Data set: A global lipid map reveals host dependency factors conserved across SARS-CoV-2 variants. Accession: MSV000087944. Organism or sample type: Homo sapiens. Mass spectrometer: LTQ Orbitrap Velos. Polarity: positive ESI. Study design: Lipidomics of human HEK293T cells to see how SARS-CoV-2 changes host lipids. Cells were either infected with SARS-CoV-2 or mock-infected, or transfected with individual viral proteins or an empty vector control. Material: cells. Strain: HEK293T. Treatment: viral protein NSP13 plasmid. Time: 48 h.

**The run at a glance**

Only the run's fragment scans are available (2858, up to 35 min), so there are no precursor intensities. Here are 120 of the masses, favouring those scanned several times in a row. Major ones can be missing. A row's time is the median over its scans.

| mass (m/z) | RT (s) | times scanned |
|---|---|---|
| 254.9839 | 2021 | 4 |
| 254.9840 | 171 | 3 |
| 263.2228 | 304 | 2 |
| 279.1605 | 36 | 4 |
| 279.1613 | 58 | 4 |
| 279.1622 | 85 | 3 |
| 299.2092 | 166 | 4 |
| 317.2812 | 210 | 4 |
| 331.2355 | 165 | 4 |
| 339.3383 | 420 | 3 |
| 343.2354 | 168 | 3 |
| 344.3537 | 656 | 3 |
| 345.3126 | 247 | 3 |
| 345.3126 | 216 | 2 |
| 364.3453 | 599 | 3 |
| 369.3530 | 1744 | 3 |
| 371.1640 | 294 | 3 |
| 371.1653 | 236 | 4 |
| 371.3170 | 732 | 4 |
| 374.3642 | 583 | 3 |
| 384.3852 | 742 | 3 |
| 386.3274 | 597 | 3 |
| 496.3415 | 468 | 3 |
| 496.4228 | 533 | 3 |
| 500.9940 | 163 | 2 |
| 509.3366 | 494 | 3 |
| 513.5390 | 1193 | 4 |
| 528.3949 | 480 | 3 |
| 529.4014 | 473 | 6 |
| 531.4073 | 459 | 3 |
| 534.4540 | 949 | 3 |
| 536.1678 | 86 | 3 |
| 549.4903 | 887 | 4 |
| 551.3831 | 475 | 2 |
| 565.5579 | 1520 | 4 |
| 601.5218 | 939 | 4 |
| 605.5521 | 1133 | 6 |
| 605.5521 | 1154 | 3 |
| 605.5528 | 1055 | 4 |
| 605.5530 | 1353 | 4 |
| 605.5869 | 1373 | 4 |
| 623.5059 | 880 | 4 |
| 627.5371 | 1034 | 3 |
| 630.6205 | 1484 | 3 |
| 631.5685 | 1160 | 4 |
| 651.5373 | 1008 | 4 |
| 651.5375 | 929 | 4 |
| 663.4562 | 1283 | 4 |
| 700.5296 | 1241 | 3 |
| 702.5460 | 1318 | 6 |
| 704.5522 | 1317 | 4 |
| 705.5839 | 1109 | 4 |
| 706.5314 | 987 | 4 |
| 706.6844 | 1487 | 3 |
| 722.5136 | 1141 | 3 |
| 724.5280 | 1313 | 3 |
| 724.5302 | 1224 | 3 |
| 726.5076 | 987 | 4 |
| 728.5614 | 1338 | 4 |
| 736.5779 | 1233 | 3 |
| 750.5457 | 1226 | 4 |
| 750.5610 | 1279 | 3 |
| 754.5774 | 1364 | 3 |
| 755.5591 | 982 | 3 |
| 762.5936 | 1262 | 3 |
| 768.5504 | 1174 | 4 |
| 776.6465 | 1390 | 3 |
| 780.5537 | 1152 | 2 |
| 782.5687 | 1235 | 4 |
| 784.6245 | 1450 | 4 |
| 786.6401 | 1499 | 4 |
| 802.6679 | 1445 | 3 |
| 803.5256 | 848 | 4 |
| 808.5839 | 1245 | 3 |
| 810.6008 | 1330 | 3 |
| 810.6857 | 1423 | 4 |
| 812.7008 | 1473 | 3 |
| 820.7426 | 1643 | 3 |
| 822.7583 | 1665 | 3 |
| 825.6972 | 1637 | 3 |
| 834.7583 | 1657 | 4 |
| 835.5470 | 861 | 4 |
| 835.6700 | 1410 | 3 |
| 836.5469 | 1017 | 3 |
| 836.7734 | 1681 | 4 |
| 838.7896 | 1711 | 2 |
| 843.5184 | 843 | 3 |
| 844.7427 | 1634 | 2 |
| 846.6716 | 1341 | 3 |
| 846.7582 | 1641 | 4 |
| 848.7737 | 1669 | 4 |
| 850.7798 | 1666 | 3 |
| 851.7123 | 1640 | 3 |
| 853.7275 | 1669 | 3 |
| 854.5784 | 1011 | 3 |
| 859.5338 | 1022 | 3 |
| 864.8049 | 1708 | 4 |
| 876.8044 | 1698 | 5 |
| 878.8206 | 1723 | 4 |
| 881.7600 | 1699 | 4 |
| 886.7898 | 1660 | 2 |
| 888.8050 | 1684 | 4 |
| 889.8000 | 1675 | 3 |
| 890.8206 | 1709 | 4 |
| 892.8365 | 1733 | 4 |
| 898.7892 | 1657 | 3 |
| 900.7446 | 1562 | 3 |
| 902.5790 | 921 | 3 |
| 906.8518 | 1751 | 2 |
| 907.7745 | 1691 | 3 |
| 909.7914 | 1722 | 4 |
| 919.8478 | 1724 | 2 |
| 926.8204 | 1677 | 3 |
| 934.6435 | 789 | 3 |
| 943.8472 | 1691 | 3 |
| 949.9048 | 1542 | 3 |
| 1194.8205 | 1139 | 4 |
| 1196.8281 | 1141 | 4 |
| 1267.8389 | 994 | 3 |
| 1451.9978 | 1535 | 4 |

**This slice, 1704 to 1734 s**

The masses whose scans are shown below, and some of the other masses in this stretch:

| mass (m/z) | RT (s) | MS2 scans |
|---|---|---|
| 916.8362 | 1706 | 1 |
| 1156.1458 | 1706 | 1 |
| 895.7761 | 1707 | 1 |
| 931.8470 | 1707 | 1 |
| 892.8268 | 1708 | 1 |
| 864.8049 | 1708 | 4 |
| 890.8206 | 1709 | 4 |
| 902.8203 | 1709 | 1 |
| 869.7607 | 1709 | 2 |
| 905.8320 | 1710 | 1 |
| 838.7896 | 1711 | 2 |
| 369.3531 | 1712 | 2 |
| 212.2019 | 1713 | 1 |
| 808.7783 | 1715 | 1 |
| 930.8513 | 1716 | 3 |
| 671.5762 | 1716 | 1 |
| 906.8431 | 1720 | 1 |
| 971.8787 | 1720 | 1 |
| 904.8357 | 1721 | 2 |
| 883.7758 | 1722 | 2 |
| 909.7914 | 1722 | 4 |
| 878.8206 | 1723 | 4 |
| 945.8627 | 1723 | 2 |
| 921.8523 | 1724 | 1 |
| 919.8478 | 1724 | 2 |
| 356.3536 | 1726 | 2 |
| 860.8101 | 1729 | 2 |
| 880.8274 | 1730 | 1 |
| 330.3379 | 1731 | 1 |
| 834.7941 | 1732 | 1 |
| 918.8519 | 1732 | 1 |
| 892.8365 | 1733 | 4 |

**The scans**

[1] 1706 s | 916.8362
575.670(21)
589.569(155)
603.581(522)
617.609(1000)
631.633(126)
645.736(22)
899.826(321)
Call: Best ion formula, uncertain: C58H110NO6+.

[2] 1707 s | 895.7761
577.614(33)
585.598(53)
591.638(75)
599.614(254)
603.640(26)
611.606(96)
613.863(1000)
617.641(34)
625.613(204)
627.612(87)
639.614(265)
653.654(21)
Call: Ion formula C56H104NaO6+; adduct and structure open. A better scan would help confirm this.

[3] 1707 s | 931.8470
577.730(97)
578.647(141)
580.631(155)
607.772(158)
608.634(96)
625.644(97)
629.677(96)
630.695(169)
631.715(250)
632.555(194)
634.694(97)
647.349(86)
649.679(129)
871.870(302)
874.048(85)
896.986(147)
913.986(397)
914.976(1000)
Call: Best ion formula, uncertain: C58H111N2O6+. This ion alone may not settle the call.

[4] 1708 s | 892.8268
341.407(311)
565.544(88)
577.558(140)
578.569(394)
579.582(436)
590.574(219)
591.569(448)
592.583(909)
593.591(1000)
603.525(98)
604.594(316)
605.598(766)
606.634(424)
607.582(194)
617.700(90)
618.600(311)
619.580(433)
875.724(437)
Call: Ion formula C56H108NO6+; adduct and structure open. What was isolated is the M+2 isotope of that ion.

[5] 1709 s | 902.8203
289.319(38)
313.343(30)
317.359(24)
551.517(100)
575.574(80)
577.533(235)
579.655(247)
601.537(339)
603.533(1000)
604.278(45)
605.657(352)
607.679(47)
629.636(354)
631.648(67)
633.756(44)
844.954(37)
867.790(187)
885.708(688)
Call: Ion formula C57H108NO6+; adduct and structure open.

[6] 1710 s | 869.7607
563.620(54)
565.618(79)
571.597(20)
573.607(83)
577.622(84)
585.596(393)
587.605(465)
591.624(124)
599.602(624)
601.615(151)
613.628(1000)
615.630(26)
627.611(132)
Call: C54H102NaO6+; most likely C54H102O6 as [M+Na]+. No structure assigned. A better scan would help confirm this. Estimated probability 0.88.
Peak assignments:
- m/z 585.596 C39H78NaO+
- m/z 613.628 C41H82NaO+
- m/z 627.611 C43H79O2+

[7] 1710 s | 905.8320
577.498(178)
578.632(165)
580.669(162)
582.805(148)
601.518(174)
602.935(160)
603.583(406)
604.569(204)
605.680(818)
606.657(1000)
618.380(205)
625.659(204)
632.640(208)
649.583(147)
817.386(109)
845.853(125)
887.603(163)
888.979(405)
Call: Best ion formula, uncertain: C56H109N2O6+. This ion alone may not settle the call.

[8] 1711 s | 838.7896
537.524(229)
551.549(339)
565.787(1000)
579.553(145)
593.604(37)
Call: Ion formula C52H104NO6+; adduct and structure open. Some main peaks are unassigned, so the spectrum may be mixed.

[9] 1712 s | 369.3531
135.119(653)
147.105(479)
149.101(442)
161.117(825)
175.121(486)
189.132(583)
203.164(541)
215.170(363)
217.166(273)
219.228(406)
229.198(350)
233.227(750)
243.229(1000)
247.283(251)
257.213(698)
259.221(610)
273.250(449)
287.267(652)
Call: Best ion formula, uncertain: C27H45+. A better scan would help confirm this. Some main peaks are unassigned, so the spectrum may be mixed.

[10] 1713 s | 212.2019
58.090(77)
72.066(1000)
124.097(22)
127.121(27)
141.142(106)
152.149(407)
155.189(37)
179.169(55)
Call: Best ion formula, uncertain: C13H26NO+. Some main peaks are unassigned, so the spectrum may be mixed.

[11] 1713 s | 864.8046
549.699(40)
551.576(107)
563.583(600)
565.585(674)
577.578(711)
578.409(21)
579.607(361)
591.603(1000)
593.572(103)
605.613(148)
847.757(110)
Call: Elutes with scan 6, and together they fit one molecule, C54H102O6, as [M+Na]+ there and [M+NH4]+ here. The ion is then C54H106NO6+.

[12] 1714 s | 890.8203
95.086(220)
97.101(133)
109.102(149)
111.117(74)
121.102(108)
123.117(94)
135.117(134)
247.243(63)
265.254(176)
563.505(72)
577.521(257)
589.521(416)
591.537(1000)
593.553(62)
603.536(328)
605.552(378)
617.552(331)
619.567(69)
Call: Level 3: TG 53:2 | C56H104O6 | [M+NH4]+.
Peak assignments:
- m/z 95.086 C7H11+
- m/z 97.101 C7H13+
- m/z 109.102 C8H13+
- m/z 111.117 C8H15+
- m/z 121.102 C9H13+
- m/z 123.117 C9H15+
- m/z 135.117 C10H15+
- m/z 247.243 C18H31+
- m/z 265.254 C18H33O+
- m/z 563.505 C36H67O4+
- m/z 577.521 C37H69O4+
- m/z 589.521 C38H69O4+
- m/z 591.537 C38H71O4+
- m/z 593.553 C38H73O4+
- m/z 603.536 C39H71O4+
- m/z 605.552 C39H73O4+
- m/z 617.552 C40H73O4+
- m/z 619.567 C40H75O4+

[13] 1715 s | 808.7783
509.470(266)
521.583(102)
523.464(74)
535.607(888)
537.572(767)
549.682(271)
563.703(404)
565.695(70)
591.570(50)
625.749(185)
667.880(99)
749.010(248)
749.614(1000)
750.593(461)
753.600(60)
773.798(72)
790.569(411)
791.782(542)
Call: Best ion formula, uncertain: C51H102NO5+.

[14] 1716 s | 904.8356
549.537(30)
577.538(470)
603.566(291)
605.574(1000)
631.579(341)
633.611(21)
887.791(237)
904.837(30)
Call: Ion formula C57H110NO6+; adduct and structure open. A better scan would help confirm this.

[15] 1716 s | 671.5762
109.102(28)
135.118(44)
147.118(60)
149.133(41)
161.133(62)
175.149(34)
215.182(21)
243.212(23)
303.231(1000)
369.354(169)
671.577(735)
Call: A weak lead: CE 18:2, C45H76O2, [M+Na]+. Estimated probability 0.58.
Peak assignments:
- m/z 135.118 C10H15+
- m/z 147.118 C11H15+
- m/z 149.133 C11H17+
- m/z 161.133 C12H17+
- m/z 303.231 C18H32NaO2+
- m/z 369.354 C27H45+
- m/z 671.577 C45H76NaO2+ precursor

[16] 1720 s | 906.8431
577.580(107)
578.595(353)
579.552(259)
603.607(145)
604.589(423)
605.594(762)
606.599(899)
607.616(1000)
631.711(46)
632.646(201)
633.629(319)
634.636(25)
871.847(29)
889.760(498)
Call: Ion formula C57H110NO6+; adduct and structure open. What was isolated is the M+2 isotope of that ion.

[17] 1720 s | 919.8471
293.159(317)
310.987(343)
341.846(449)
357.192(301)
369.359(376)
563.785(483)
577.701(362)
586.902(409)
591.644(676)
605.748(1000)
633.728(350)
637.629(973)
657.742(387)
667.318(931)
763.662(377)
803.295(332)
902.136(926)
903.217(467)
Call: Best ion formula, uncertain: C57H111N2O6+. This ion alone may not settle the call.

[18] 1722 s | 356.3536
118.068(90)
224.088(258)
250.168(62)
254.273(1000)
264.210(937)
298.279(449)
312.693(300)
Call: Best ion formula, uncertain: C22H46NO2+.

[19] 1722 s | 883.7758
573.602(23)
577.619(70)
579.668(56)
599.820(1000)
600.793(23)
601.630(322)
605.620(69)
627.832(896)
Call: Ion formula C55H104NaO6+; adduct and structure open. A better scan would help confirm this. Some main peaks are unassigned, so the spectrum may be mixed.

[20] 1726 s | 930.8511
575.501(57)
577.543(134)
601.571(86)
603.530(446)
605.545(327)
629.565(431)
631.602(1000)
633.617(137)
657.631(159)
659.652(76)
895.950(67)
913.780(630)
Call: Ion formula C59H112NO6+; adduct and structure open.

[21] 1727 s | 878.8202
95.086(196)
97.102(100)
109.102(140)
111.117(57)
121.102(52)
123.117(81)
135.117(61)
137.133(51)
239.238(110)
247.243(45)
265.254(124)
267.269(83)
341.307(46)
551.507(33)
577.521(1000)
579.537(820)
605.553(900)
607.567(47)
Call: [M+NH4]+ of TG 52:1, C55H104O6 (rule-based lipid annotation).
Peak assignments:
- m/z 95.086 C7H11+
- m/z 97.102 C7H13+
- m/z 109.102 C8H13+
- m/z 111.117 C8H15+
- m/z 121.102 C9H13+
- m/z 123.117 C9H15+
- m/z 135.117 C10H15+
- m/z 137.133 C10H17+
- m/z 239.238 C16H31O+
- m/z 247.243 C18H31+
- m/z 265.254 C18H33O+
- m/z 267.269 C18H35O+
- m/z 341.307 C21H41O3+
- m/z 577.521 C37H69O4+
- m/z 579.537 C37H71O4+
- m/z 605.553 C39H73O4+
- m/z 607.567 C39H75O4+

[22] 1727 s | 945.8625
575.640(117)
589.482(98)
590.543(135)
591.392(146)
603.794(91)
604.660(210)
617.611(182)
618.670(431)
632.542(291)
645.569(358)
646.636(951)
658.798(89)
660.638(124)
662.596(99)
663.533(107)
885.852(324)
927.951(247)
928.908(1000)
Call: Best ion formula, uncertain: C59H113N2O6+. This ion alone may not settle the call.

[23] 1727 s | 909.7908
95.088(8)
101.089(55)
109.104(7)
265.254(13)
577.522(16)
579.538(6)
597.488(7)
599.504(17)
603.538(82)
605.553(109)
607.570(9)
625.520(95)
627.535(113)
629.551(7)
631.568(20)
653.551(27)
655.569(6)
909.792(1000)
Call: C57H106NaO6+; most likely C57H106O6 as [M+Na]+. No structure assigned. Estimated probability 0.97.
Peak assignments:
- m/z 265.254 C18H33O+
- m/z 577.522 C37H69O4+
- m/z 579.538 C37H71O4+
- m/z 597.488 C37H66NaO4+
- m/z 599.504 C37H68NaO4+
- m/z 603.538 C39H71O4+
- m/z 605.553 C39H73O4+
- m/z 607.570 C39H75O4+
- m/z 625.520 C39H70NaO4+
- m/z 627.535 C39H72NaO4+
- m/z 629.551 C39H74NaO4+
- m/z 653.551 C41H74NaO4+
- m/z 655.569 C43H75O4+
- m/z 909.792 C57H106NaO6+ precursor

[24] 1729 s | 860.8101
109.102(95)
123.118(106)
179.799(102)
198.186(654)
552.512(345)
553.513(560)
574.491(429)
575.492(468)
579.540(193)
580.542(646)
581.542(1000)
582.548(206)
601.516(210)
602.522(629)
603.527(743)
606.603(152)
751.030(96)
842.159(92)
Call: Best ion formula, uncertain: C55H106NO5+.

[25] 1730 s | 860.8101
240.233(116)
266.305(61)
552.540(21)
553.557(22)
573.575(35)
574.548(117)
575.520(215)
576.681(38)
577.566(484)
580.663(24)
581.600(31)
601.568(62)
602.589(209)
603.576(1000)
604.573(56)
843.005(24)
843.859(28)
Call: Best ion formula, uncertain: C55H106NO5+. Estimated probability 0.79.
Peak assignments:
- m/z 240.233 C15H30NO+
- m/z 602.589 C40H76NO2+
- m/z 603.576 C40H75O3+

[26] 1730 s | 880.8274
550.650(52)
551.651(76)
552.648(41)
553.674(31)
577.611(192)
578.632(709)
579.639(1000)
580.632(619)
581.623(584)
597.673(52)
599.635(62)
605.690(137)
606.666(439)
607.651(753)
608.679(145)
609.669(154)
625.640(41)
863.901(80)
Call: Best ion formula, uncertain: C55H108NO6+. What was isolated is the M+2 isotope of that ion.

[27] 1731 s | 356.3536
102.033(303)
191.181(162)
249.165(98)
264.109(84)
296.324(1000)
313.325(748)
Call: Best ion formula, uncertain: C22H46NO2+. Some main peaks are unassigned, so the spectrum may be mixed.

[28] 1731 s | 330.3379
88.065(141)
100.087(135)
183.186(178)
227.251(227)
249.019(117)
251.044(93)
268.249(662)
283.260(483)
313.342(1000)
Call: Best ion formula, uncertain: C20H44NO2+. Some main peaks are unassigned, so the spectrum may be mixed.

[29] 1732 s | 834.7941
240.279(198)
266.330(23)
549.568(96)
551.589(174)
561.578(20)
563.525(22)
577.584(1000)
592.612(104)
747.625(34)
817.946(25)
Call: Best ion formula, uncertain: C53H104NO5+.

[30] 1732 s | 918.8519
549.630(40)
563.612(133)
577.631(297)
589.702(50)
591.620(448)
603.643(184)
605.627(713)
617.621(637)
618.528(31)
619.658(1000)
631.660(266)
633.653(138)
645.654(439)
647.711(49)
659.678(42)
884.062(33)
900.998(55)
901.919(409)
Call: Best ion formula, uncertain: C58H112NO6+.

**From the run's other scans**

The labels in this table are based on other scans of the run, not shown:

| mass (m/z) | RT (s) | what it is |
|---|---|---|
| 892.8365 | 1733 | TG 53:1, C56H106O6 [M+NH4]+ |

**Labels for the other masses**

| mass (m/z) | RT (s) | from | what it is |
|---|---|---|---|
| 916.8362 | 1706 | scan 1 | tentatively C58H110NO6+ |
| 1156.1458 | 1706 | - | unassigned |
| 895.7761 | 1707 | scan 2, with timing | probably [M+Na]+ of the molecule that gives 890.8206 (TG 53:2) |
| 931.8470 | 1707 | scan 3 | tentatively C58H111N2O6+ |
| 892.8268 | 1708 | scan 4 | perhaps an isotope peak of C56H108NO6+ |
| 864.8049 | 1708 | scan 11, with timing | probably [M+NH4]+ of the molecule that gives 869.7607 (C54H102O6) |
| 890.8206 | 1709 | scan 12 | TG 53:2, C56H104O6 [M+NH4]+ |
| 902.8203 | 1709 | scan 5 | probably C57H108NO6+ |
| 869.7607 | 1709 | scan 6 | probably C54H102O6 [M+Na]+ |
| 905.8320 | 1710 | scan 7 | tentatively C56H109N2O6+ |
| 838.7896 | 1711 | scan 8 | probably C52H104NO6+ (the spectrum may be mixed) |
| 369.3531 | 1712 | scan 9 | tentatively C27H45+ (the spectrum may be mixed) |
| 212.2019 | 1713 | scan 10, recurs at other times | tentatively C13H26NO+ (the spectrum may be mixed) (perhaps background, or a peak's tail) |
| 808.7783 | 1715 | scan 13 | tentatively C51H102NO5+ |
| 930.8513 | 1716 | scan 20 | probably C59H112NO6+ |
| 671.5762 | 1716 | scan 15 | tentatively CE 18:2, C45H76O2 [M+Na]+ |
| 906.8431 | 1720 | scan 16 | perhaps an isotope peak of C57H110NO6+ |
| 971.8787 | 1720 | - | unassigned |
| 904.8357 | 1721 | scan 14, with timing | probably [M+NH4]+ of the molecule that gives 909.7914 (C57H106O6) |
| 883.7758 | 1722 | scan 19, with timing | probably [M+Na]+ of the molecule that gives 878.8206 (TG 52:1) |
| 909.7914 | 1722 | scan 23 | probably C57H106O6 [M+Na]+ |
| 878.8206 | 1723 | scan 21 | TG 52:1, C55H104O6 [M+NH4]+ |
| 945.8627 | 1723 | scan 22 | tentatively C59H113N2O6+ |
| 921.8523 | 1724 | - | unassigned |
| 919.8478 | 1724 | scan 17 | tentatively C57H111N2O6+ |
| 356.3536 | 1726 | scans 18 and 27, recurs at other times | tentatively C22H46NO2+ (perhaps background, or a peak's tail) |
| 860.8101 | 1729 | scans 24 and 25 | tentatively C55H106NO5+ |
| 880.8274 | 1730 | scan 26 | perhaps an isotope peak of C55H108NO6+ |
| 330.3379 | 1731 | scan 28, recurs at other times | tentatively C20H44NO2+ (the spectrum may be mixed) (perhaps background, or a peak's tail) |
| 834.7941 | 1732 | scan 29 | tentatively C53H104NO5+ |
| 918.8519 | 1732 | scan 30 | tentatively C58H112NO6+ |

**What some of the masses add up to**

- At 1709 s, 2 masses probably come from one molecule, TG 53:2 (C56H104O6): 890.8206 [M+NH4]+ and 895.7761 [M+Na]+.
- At 1709 s, 2 masses probably come from one molecule, C54H102O6: 869.7607 [M+Na]+ and 864.8049 [M+NH4]+.
- At 1722 s, 2 masses probably come from one molecule, C57H106O6: 909.7914 [M+Na]+ and 904.8357 [M+NH4]+.
- At 1723 s, 2 masses probably come from one molecule, TG 52:1 (C55H104O6): 878.8206 [M+NH4]+ and 883.7758 [M+Na]+.